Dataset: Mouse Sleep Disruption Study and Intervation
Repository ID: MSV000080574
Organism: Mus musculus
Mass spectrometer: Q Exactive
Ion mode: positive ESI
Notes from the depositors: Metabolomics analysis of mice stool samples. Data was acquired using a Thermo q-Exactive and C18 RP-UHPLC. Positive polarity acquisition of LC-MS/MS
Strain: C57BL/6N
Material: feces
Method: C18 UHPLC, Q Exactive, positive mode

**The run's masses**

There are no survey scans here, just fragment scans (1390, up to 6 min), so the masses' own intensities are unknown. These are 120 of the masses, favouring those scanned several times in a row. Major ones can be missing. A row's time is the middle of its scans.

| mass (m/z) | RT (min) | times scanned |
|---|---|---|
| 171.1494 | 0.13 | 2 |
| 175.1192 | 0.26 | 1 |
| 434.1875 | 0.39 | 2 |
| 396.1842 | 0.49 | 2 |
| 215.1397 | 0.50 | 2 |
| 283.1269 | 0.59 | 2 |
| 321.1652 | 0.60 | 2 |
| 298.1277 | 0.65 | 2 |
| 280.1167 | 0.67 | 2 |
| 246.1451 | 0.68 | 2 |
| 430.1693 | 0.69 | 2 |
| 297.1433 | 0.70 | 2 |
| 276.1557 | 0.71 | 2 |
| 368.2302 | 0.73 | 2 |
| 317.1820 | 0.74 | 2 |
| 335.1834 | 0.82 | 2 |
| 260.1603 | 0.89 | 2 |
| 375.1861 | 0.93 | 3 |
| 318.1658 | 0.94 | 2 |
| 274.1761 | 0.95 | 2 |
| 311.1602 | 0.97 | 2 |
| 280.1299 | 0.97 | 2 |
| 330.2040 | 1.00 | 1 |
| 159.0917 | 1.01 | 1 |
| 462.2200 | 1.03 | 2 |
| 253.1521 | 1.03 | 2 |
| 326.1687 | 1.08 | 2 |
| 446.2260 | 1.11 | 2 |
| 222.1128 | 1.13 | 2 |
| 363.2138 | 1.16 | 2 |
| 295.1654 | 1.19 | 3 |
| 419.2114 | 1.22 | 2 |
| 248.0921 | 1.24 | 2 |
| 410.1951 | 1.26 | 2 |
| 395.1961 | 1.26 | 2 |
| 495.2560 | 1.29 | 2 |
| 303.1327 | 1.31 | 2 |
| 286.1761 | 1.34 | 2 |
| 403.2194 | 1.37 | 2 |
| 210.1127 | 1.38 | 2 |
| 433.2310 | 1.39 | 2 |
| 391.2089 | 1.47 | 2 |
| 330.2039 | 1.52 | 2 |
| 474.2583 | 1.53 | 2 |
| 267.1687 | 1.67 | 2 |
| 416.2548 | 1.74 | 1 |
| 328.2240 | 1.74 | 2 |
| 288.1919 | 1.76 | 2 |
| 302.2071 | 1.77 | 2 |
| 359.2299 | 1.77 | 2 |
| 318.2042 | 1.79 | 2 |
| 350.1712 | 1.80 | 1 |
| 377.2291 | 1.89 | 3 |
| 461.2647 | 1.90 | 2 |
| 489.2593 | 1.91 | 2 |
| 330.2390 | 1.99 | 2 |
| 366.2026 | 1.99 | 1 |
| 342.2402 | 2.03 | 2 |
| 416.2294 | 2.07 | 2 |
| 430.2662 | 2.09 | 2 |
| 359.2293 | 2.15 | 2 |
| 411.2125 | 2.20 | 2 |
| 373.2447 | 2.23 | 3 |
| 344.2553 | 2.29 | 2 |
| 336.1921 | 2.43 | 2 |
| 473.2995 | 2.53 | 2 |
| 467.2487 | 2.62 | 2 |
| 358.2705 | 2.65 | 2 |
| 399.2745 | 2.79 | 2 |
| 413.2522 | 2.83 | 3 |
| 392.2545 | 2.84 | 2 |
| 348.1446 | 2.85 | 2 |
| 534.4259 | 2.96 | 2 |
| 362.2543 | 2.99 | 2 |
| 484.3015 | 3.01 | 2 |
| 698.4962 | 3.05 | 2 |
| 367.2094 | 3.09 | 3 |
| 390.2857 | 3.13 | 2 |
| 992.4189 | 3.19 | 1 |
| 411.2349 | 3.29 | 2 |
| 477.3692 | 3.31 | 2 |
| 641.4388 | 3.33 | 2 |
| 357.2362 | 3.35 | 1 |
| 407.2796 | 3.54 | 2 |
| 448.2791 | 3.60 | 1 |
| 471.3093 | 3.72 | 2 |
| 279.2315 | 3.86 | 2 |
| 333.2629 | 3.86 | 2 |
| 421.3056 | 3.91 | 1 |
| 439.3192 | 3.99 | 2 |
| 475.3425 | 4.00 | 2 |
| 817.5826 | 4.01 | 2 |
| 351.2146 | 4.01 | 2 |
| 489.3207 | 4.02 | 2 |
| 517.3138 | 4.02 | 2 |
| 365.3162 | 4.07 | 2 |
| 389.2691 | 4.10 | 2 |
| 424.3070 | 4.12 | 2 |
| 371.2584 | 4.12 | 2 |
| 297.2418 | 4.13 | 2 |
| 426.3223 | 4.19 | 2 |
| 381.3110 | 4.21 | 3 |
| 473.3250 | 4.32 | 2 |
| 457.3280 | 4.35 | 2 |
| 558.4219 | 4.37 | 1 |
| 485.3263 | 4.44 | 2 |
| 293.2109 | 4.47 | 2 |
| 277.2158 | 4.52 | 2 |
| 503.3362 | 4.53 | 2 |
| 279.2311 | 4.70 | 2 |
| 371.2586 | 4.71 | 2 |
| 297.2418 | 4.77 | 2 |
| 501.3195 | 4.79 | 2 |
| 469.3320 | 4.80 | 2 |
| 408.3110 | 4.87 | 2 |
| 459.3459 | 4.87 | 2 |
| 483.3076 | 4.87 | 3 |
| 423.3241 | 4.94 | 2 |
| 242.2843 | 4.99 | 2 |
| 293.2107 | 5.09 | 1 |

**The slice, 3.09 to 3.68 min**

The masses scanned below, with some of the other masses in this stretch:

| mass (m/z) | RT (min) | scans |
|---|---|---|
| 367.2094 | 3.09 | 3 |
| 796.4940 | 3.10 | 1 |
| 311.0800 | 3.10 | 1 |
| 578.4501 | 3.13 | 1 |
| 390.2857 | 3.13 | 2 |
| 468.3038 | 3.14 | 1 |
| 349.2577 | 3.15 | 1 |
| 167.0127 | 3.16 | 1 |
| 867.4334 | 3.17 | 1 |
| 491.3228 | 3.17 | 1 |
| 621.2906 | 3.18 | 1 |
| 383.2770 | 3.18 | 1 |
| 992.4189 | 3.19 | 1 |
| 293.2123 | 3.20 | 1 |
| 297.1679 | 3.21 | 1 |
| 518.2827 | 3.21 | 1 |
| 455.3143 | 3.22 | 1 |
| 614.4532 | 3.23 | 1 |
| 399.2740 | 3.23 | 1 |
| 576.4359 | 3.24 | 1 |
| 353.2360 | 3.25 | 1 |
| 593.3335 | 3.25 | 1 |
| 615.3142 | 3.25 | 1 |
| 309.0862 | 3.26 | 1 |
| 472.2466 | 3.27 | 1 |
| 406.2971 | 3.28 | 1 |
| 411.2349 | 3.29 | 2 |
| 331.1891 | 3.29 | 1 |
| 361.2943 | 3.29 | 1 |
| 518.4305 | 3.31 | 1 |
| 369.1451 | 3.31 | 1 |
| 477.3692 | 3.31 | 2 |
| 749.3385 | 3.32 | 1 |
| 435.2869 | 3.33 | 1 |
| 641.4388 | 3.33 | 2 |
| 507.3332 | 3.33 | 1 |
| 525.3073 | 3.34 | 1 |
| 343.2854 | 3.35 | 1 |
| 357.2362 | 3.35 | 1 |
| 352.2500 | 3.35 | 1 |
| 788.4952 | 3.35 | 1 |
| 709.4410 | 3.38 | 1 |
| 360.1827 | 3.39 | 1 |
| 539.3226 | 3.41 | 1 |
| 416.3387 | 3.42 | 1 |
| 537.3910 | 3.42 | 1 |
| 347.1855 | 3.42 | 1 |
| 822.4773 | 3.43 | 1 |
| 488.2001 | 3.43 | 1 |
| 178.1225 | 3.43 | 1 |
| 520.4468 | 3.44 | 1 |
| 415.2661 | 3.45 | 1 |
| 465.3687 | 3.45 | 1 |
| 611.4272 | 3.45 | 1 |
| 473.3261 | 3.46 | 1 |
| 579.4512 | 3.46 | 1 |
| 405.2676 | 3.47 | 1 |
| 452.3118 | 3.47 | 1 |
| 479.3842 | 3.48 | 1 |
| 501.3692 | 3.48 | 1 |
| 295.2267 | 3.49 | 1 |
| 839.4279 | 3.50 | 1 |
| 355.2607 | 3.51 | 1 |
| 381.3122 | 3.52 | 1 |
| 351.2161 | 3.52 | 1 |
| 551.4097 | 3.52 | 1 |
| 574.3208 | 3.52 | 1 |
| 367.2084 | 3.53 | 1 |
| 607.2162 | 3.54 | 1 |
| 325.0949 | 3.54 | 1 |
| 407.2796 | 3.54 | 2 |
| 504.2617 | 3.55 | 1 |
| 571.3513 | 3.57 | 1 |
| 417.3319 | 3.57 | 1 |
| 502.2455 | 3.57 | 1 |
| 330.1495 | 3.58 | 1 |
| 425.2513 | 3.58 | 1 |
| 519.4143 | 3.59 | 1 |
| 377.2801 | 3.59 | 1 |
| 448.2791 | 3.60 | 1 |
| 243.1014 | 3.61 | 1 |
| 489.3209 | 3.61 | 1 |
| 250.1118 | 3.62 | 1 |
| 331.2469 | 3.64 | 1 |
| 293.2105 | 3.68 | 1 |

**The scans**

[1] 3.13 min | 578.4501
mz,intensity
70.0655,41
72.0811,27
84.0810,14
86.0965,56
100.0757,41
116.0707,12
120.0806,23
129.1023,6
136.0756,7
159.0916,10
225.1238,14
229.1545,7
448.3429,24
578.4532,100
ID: Likely formula C33H59N3O5 ([M+H]+, ion C33H60N3O5+). Estimated probability 0.87. Class: Steroids and steroid derivatives. A better scan would help confirm this.
Candidates for C33H59N3O5 [M+H]+, with the chance of each: 43% CC(=O)NCCCCNCCCNC(=O)CCC(C)C1CCC2C3C(O)C(O)C4CC(O)CCC4(C)C3CCC12C; 4% N-acetyl-spermidine-CA, CC(=O)NCCCCNCCCNC(=O)CCC(C)C1CCC2C3C(O)CC4CC(O)CCC4(C)C3CC(O)C12C; 53% other

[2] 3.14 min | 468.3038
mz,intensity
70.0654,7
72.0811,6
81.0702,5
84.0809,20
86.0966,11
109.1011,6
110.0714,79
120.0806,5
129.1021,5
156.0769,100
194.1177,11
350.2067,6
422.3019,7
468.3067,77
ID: Assigned product ions: 422.3019 C23H40N3O4+, 194.1177 C11H16NO2+, 156.0769 C6H10N3O2+, 110.0714 C5H8N3+, 86.0966 C5H12N+, 84.0809 C5H10N+. Likely formula C24H41N3O6 ([M+H]+, ion C24H42N3O6+). Estimated probability 0.72.

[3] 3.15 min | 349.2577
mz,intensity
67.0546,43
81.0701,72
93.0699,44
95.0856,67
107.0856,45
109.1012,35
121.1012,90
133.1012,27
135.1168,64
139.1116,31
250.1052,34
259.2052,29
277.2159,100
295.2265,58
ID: Precursor loses 3 H2O to 295.2265. Low-mass fragments fit 135.1168 C10H15+, 121.1012 C9H13+, 107.0856 C8H11+, 95.0856 C7H11+, 81.0701 C6H9+.

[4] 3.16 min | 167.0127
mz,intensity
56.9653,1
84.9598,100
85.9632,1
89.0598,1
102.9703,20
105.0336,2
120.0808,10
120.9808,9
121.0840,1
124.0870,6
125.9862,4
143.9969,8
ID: Likely calcium adduct ion: CaC5H7N2O2+. Estimated probability 0.86.

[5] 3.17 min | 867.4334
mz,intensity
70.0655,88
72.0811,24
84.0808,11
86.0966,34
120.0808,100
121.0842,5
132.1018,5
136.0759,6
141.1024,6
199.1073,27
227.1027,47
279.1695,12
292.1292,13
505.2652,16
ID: Low-mass fragments fit 86.0966 C5H12N+, 84.0808 C5H10N+, 72.0811 C4H10N+, 70.0655 C4H8N+. Commonly read as 86.0966 (leucine or isoleucine immonium), 70.0655 (proline immonium), though other structures fit.

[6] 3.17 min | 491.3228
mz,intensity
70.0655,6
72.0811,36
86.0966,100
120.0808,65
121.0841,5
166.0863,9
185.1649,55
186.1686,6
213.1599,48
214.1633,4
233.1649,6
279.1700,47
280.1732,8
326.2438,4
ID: Fragment formulas: 279.1700 C15H23N2O3+, 213.1599 C11H21N2O2+, 185.1649 C10H21N2O+, 166.0863 C9H12NO2+, 86.0966 C5H12N+, 72.0811 C4H10N+. [M+H]+ of C26H42N4O5; a weak lead is CC(C)CC(N)C(=O)NC(CC(C)C)C(=O)NC(C(=O)NC(Cc1ccccc1)C(=O)O)C(C)C or something close to it. Estimated probability 0.53. Class: Polypeptides.

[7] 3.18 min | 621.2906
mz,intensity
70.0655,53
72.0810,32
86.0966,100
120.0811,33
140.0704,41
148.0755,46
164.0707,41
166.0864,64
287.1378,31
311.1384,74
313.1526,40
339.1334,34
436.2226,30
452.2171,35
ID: Likely formula C33H40N4O8 ([M+H]+, ion C33H41N4O8+). Estimated probability 0.91. Class: Tetrapyrroles and derivatives. A better scan would help confirm this.

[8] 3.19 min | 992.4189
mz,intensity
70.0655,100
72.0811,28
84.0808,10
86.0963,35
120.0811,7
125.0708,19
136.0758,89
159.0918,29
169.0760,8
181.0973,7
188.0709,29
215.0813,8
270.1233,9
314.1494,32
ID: Assigned product ions: 136.0758 C8H10NO+, 86.0963 C5H12N+, 70.0655 C4H8N+. Likely Legumenin, CC(C)C1NC(=O)C2NC(=O)C(Cc3ccc(O)cc3)NC(=O)C3CCCN3C(=O)C3CC(Oc4ccc(cc4)CC(NC1=O)C(=O)NC(C(C)O)C(=O)NC(C(=O)O)Cc1cn2c2ccccc12)C(=O)N3 or a close isomer (C50H57N9O13, [M+H]+). Estimated probability 0.90.
Candidates for C50H57N9O13 [M+H]+, with the chance of each: 38% Legumenin, CC(C)C1NC(=O)C2NC(=O)C(Cc3ccc(O)cc3)NC(=O)C3CCCN3C(=O)C3CC(Oc4ccc(cc4)CC(NC1=O)C(=O)NC(C(C)O)C(=O)NC(C(=O)O)Cc1cn2c2ccccc12)C(=O)N3; 62% other

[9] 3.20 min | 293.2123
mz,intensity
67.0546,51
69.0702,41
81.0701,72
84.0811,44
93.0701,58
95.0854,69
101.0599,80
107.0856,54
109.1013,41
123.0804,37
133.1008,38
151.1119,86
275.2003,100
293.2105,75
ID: Low-mass fragments fit 107.0856 C8H11+, 95.0854 C7H11+, 93.0701 C7H9+, 81.0701 C6H9+, 67.0546 C5H7+.

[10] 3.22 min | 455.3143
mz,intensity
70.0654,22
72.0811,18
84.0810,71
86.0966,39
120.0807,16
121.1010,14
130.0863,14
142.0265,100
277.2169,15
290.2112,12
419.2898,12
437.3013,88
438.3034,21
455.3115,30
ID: Low-mass fragments fit 121.1010 C9H13+, 86.0966 C5H12N+, 84.0810 C5H10N+, 72.0811 C4H10N+, 70.0654 C4H8N+. Commonly read as 86.0966 (leucine or isoleucine immonium), 84.0810 (lysine or pipecolate immonium), 70.0654 (proline immonium), though other structures fit.

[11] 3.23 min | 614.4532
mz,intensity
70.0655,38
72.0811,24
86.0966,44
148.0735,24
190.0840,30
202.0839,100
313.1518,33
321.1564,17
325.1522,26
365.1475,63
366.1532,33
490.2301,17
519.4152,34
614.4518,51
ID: Low-mass fragments fit 86.0966 C5H12N+, 72.0811 C4H10N+, 70.0655 C4H8N+. Commonly read as 86.0966 (leucine or isoleucine immonium), 70.0655 (proline immonium), though other structures fit.

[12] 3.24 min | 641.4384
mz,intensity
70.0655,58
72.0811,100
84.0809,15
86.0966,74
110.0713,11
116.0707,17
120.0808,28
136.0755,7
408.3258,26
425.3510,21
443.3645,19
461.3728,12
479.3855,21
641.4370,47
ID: Precursor loses C6H10O5 to 479.3855, C6H12O6 to 461.3728. Low-mass fragments fit 116.0707 C5H10NO2+, 86.0966 C5H12N+, 84.0809 C5H10N+, 72.0811 C4H10N+, 70.0655 C4H8N+. Commonly read as 86.0966 (leucine or isoleucine immonium), 70.0655 (proline immonium), though other structures fit.

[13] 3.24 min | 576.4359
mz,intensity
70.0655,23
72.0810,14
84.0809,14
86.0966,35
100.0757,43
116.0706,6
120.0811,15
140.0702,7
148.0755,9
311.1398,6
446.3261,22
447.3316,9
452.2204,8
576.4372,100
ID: Fragments: 446.3261 C27H44NO4+, 100.0757 C5H10NO+, 86.0966 C5H12N+, 84.0809 C5H10N+, 72.0810 C4H10N+, 70.0655 C4H8N+. Ion formula probably C33H58N3O5+. Estimated probability 0.66.
Candidates for C33H57N3O5 [M+H]+, with the chance of each: 12% CC(=O)NCCCCNCCCNC(=O)CCC(C)C1CCC2C3C(O)CC4CC(O)CCC4(C)C3CC(=O)C12C (in silico); 88% other

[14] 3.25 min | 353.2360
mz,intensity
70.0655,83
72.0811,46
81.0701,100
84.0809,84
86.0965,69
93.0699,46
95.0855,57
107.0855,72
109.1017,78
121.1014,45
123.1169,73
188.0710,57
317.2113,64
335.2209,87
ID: Low-mass fragments fit 123.1169 C9H15+, 109.1017 C8H13+, 84.0809 C5H10N+, 81.0701 C6H9+, 70.0655 C4H8N+. Commonly read as 84.0809 (lysine or pipecolate immonium), 70.0655 (proline immonium), though other structures fit.

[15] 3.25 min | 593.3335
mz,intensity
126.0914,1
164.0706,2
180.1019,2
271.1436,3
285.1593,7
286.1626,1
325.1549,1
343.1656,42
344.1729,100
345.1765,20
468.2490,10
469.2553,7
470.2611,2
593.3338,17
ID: Assigned product ions: 468.2490 C26H34N3O5+, 343.1656 C19H23N2O4+. Likely formula C33H44N4O6 ([M+H]+, ion C33H45N4O6+). Estimated probability 0.74. Class: Tetrapyrroles and derivatives.
Candidates for C33H44N4O6 [M+H]+, with the chance of each: 16% CCC1=C(C)C(Cc2[nH]c(C=C3N=C(CC4NC(=O)C(C)C4CC)C(C)=C3CCC(=O)O)c(CCC(=O)O)c2C)NC1=O (in silico); 84% other

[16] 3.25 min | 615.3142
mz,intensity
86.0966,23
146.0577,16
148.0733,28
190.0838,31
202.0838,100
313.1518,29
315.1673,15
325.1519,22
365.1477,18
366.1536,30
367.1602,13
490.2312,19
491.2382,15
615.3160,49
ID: Elutes with scan 15, and together they fit one molecule, C33H44N4O6, as [M+H]+ there and [M+Na]+ here. Assigned ions: 491.2382 C28H36NaO6+, 202.0838 C10H13NNaO2+, 190.0838 C9H13NNaO2+, 148.0733 C7H11NNaO+, 146.0577 C7H9NNaO+, 86.0966 C5H12N+. Tentatively Urobilinogen, CCC1=C(C)C(Cc2[nH]c(Cc3[nH]c(CC4NC(=O)C(C)=C4CC)c(C)c3CCC(=O)O)c(CCC(=O)O)c2C)NC1=O (C33H44N4O6, [M+Na]+). Estimated probability 0.64. Class: Tetrapyrroles and derivatives.
Candidates for C33H44N4O6 [M+Na]+, with the chance of each: 64% Urobilinogen, CCC1=C(C)C(Cc2[nH]c(Cc3[nH]c(CC4NC(=O)C(C)=C4CC)c(C)c3CCC(=O)O)c(CCC(=O)O)c2C)NC1=O; 4% CCC1=C(C)C(Cc2[nH]c(Cc3[nH]c(CC4NC(=O)C(CC)=C4C)c(C)c3CCC(=O)O)c(CCC(=O)O)c2C)NC1=O; 32% other

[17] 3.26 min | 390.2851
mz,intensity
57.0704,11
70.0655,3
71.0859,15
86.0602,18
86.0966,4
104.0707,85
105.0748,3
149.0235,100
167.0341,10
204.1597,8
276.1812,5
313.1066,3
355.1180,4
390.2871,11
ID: Ion formula probably C20H40NO6+. The call may need more than this one scan. Estimated probability 0.54.

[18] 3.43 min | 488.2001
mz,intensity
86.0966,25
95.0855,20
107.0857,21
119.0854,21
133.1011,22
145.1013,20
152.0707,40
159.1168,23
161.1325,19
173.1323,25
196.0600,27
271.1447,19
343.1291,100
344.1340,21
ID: Low-mass fragments fit 173.1323 C13H17+, 159.1168 C12H15+, 133.1011 C10H13+, 107.0857 C8H11+, 86.0966 C5H12N+. Commonly read as 86.0966 (leucine or isoleucine immonium), though other structures fit.

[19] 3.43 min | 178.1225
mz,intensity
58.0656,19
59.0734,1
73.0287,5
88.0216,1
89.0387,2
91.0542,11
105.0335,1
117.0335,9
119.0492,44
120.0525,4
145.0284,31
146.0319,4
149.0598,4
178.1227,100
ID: Precursor loses C3H9N to 119.0492. Likely formula C11H16NO ([M]+, ion C11H16NO+). A better scan would help confirm this. Estimated probability 0.77.
Candidates for C11H16NO [M]+, with the chance of each: 23% (3-formylphenyl)methyl-trimethylazanium, C[N+](C)(C)Cc1cccc(C=O)c1; 13% trimethyl(phenacyl)azanium, C[N+](C)(C)CC(=O)c1ccccc1; 8% (2-formylphenyl)methyl-trimethylazanium, C[N+](C)(C)Cc1ccccc1C=O; 3% (4-formylphenyl)methyl-trimethylazanium, C[N+](C)(C)Cc1ccc(C=O)cc1; 53% other

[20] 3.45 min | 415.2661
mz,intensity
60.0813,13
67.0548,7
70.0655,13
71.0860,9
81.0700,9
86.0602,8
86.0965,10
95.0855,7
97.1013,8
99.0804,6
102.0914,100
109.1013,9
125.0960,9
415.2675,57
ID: Low-mass fragments fit 109.1013 C8H13+, 86.0965 C5H12N+, 81.0700 C6H9+, 70.0655 C4H8N+, 60.0813 C3H10N+.

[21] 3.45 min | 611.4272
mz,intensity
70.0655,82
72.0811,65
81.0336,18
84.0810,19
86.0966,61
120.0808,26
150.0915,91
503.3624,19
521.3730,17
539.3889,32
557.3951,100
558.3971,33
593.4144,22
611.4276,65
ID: Precursor loses H2O to 593.4144, 3 H2O to 557.3951. Candidate ion formulas, none certain: C33H59N2O8+, score 0.77. The first would be C33H58N2O8 as [M+H]+. Assuming C33H59N2O8+: assigned product ions: 593.4144 C33H57N2O7+, 557.3951 C33H53N2O5+, 150.0915 C9H12NO+, 86.0966 C5H12N+, 72.0811 C4H10N+, 70.0655 C4H8N+.

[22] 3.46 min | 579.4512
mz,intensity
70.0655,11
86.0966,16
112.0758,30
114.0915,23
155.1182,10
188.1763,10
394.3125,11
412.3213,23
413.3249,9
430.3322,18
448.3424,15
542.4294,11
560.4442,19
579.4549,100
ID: Low-mass fragments fit 86.0966 C5H12N+, 70.0655 C4H8N+. Commonly read as 86.0966 (leucine or isoleucine immonium), 70.0655 (proline immonium), though other structures fit. Candidate ion formulas, none certain: C37H59N2O3+, score 0.18.

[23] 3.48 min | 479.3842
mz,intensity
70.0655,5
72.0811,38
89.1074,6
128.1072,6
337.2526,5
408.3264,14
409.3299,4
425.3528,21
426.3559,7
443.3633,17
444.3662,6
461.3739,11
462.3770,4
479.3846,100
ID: Neutral losses: H2O (water) to 461.3739, H4O2 (two waters) to 443.3633. C28H50N2O4, [M+H]+: Putrescine-CA or an isomer (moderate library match). CC(CCC(=O)NCCCCN)C1CCC2C3C(O)CC4CC(O)CCC4(C)C3CC(O)C12C

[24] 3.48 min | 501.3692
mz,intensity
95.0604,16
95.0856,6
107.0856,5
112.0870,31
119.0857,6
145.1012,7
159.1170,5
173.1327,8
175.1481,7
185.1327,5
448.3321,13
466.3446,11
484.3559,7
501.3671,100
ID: Comes out with scan 23, and the two masses fit one molecule, C28H50N2O4, as [M+H]+ there and [M+Na]+ here. From this scan alone: Low-mass fragments fit 173.1327 C13H17+, 145.1012 C11H13+, 119.0857 C9H11+, 95.0856 C7H11+, 95.0604 C5H7N2+.

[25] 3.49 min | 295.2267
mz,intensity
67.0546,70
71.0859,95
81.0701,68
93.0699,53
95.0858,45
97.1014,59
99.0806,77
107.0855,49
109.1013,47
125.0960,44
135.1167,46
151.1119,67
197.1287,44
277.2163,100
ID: Precursor loses H2O to 277.2163. Low-mass fragments fit 97.1014 C7H13+, 93.0699 C7H9+, 81.0701 C6H9+, 71.0859 C5H11+, 67.0546 C5H7+.

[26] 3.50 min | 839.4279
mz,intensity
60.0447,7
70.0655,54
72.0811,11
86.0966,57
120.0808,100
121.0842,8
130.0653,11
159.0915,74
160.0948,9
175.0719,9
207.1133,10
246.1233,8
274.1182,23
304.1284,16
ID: Low-mass fragments fit 159.0915 C10H11N2+, 130.0653 C9H8N+, 86.0966 C5H12N+, 72.0811 C4H10N+, 70.0655 C4H8N+. Commonly read as 159.0915 (tryptophan immonium), 86.0966 (leucine or isoleucine immonium), 70.0655 (proline immonium), though other structures fit.

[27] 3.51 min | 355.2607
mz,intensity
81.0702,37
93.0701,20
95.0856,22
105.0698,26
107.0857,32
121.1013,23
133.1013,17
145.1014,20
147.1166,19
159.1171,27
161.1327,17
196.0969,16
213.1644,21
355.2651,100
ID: Low-mass fragments fit 159.1171 C12H15+, 121.1013 C9H13+, 107.0857 C8H11+, 105.0698 C8H9+, 81.0702 C6H9+. Candidate ion formulas, none certain: C19H35N2O4+, score 0.21.

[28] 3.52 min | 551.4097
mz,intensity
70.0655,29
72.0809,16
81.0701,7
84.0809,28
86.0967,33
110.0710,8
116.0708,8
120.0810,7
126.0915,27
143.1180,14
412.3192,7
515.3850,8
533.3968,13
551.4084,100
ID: Ion formula probably C31H55N2O6+. A better scan would help confirm this. Estimated probability 0.69.

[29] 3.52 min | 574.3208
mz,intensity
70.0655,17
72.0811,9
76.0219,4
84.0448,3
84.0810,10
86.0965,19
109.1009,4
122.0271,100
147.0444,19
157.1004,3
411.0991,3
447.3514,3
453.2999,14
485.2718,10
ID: Low-mass fragments fit 86.0965 C5H12N+, 84.0810 C5H10N+, 72.0811 C4H10N+, 70.0655 C4H8N+. Commonly read as 86.0965 (leucine or isoleucine immonium), 70.0655 (proline immonium), though other structures fit. Candidate ion formulas, none certain: C32H48NO6S+, score 0.12.

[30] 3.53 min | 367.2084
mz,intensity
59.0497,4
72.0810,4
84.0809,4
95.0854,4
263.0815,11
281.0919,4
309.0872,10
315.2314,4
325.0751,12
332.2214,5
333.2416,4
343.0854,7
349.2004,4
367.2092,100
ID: Low-mass fragments fit 95.0854 C7H11+, 84.0809 C5H10N+, 72.0810 C4H10N+, 59.0497 C3H7O+. Commonly read as 84.0809 (lysine or pipecolate immonium), though other structures fit.

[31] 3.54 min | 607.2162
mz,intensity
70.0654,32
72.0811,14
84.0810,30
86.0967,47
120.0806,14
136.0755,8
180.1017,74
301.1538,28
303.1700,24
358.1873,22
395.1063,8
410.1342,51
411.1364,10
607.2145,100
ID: Low-mass fragments fit 86.0967 C5H12N+, 84.0810 C5H10N+, 72.0811 C4H10N+, 70.0654 C4H8N+. Commonly read as 86.0967 (leucine or isoleucine immonium), 84.0810 (lysine or pipecolate immonium), 70.0654 (proline immonium), though other structures fit.

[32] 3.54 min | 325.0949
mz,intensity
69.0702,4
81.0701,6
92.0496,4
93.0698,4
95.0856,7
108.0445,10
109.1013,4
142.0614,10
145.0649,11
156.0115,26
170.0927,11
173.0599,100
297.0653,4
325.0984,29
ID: Likely formula C13H16N4O4S ([M+H]+, ion C13H17N4O4S+). Estimated probability 0.75. Class: Benzene and substituted derivatives.

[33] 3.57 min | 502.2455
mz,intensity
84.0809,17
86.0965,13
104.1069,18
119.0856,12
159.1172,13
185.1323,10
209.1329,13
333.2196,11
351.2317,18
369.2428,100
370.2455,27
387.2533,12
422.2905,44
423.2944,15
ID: Precursor loses SO3 to 422.2905. Fragment formulas: 422.2905 C24H40NO5+, 209.1329 C16H17+, 159.1172 C12H15+. Ion formula probably C24H40NO8S+.

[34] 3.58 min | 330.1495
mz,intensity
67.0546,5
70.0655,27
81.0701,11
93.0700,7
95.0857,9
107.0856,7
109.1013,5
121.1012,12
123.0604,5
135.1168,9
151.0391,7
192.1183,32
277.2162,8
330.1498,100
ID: Likely Paroxetine, Fc1ccc(C2CCNCC2COc2ccc3c(c2)OCO3)cc1 (C19H20FNO3, [M+H]+). A better scan would help confirm this. Estimated probability 0.90.
Candidates for C19H20FNO3 [M+H]+, with the chance of each: 90% Paroxetine, Fc1ccc(C2CCNCC2COc2ccc3c(c2)OCO3)cc1; 10% other

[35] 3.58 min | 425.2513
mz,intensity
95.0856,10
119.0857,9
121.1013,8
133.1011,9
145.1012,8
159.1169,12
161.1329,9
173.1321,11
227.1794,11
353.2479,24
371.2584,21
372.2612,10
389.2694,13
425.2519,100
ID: Low-mass fragments fit 173.1321 C13H17+, 161.1329 C12H17+, 159.1169 C12H15+, 133.1011 C10H13+, 95.0856 C7H11+.

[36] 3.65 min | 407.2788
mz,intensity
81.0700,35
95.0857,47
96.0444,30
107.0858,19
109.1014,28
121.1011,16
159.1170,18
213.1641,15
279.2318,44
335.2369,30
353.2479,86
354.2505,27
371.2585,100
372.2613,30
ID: Precursor loses 2 H2O to 371.2585, 3 H2O to 353.2479. Low-mass fragments fit 159.1170 C12H15+, 109.1014 C8H13+, 107.0858 C8H11+, 95.0857 C7H11+, 81.0700 C6H9+.

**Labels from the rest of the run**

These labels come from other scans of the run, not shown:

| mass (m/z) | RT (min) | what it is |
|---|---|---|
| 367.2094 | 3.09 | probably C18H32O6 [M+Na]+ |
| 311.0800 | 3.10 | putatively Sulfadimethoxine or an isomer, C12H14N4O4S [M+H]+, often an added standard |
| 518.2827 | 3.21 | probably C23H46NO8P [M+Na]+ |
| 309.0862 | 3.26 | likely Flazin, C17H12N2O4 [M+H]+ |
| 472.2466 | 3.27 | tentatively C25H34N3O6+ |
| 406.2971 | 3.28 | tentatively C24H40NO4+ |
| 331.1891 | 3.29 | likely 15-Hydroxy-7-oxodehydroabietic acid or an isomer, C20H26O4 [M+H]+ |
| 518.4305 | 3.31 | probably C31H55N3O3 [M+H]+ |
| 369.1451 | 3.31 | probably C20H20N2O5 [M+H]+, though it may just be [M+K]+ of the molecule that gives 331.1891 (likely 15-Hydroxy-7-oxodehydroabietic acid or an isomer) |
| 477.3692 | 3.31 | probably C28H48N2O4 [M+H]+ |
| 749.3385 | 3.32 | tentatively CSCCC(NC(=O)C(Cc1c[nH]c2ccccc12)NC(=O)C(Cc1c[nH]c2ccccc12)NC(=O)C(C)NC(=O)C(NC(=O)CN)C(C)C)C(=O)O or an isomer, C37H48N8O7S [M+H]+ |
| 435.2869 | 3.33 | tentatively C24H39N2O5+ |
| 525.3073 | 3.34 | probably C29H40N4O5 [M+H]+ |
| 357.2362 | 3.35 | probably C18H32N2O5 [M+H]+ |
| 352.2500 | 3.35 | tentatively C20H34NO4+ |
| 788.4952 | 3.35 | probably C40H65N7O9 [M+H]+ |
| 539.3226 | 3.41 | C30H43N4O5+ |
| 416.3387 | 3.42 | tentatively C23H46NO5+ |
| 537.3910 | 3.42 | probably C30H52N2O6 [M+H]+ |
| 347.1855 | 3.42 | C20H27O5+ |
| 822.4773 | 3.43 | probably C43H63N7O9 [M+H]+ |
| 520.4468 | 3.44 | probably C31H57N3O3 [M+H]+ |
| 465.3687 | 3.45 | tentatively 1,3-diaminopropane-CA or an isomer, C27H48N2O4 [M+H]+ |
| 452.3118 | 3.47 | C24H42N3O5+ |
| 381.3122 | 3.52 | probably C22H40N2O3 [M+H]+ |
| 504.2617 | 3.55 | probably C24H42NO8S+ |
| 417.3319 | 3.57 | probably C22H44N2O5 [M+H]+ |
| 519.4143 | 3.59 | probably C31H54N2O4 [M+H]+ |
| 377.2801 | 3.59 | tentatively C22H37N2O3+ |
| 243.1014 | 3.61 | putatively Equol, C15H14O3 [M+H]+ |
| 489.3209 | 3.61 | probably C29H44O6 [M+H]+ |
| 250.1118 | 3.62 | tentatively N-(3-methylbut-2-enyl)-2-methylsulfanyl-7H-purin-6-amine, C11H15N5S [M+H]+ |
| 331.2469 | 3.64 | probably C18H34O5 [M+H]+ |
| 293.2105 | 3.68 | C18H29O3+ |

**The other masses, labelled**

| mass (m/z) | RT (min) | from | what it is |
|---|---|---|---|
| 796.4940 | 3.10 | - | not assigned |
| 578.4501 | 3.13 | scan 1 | probably C33H59N3O5 [M+H]+ |
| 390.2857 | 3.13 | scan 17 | tentatively C20H40NO6+ |
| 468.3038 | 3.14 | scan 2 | probably C24H41N3O6 [M+H]+ |
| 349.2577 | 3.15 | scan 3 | not assigned |
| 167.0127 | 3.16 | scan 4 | probably a calcium adduct ion |
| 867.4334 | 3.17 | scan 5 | not assigned |
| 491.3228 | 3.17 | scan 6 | tentatively CC(C)CC(N)C(=O)NC(CC(C)C)C(=O)NC(C(=O)NC(Cc1ccccc1)C(=O)O)C(C)C or an isomer, C26H42N4O5 [M+H]+ |
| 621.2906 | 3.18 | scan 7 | probably C33H40N4O8 [M+H]+ |
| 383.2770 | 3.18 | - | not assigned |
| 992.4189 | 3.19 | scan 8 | likely Legumenin or an isomer, C50H57N9O13 [M+H]+ |
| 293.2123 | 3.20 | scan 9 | not assigned |
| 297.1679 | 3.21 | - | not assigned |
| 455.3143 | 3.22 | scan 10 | not assigned |
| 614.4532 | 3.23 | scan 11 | not assigned |
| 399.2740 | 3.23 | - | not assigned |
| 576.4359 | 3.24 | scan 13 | tentatively C33H58N3O5+ |
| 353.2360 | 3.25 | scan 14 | not assigned |
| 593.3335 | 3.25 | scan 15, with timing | probably [M+H]+ of the molecule that gives 615.3142 (tentatively Urobilinogen) |
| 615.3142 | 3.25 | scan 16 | tentatively Urobilinogen, C33H44N4O6 [M+Na]+ |
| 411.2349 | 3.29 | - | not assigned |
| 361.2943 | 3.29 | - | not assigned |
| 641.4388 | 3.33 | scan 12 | not assigned |
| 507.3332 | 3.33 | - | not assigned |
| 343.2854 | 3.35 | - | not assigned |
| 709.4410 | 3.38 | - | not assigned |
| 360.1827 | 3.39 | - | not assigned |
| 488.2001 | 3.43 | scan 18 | not assigned |
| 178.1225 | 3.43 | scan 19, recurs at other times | probably C11H16NO [M]+ (perhaps background, or a peak's tail) |
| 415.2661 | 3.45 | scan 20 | not assigned |
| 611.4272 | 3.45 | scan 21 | not assigned |
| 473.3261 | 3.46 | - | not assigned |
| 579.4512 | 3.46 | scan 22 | not assigned |
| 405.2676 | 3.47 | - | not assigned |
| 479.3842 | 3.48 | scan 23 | tentatively Putrescine-CA or an isomer, C28H50N2O4 [M+H]+ |
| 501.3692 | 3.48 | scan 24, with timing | probably [M+Na]+ of the molecule that gives 479.3842 (tentatively Putrescine-CA or an isomer) |
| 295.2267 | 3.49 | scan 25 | not assigned |
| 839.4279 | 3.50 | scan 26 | not assigned |
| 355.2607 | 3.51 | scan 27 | not assigned |
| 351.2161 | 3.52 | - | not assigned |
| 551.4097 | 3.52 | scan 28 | tentatively C31H55N2O6+ |
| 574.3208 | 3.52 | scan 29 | not assigned |
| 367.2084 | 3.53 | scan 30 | not assigned |
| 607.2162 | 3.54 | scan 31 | not assigned |
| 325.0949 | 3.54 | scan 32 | probably C13H16N4O4S [M+H]+ |
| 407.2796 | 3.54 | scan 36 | not assigned |
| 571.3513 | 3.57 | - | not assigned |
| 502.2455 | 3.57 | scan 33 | tentatively C24H40NO8S+ |
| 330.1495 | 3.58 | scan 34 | likely Paroxetine, C19H20FNO3 [M+H]+ |
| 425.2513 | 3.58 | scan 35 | not assigned |
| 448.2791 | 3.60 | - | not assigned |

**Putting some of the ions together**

- At 3.25 min, 2 masses probably come from one molecule, tentatively Urobilinogen (C33H44N4O6): 615.3142 [M+Na]+ and 593.3335 [M+H]+.
- At 3.48 min, 2 masses probably come from one molecule, tentatively Putrescine-CA or an isomer (C28H50N2O4): 479.3842 [M+H]+ and 501.3692 [M+Na]+.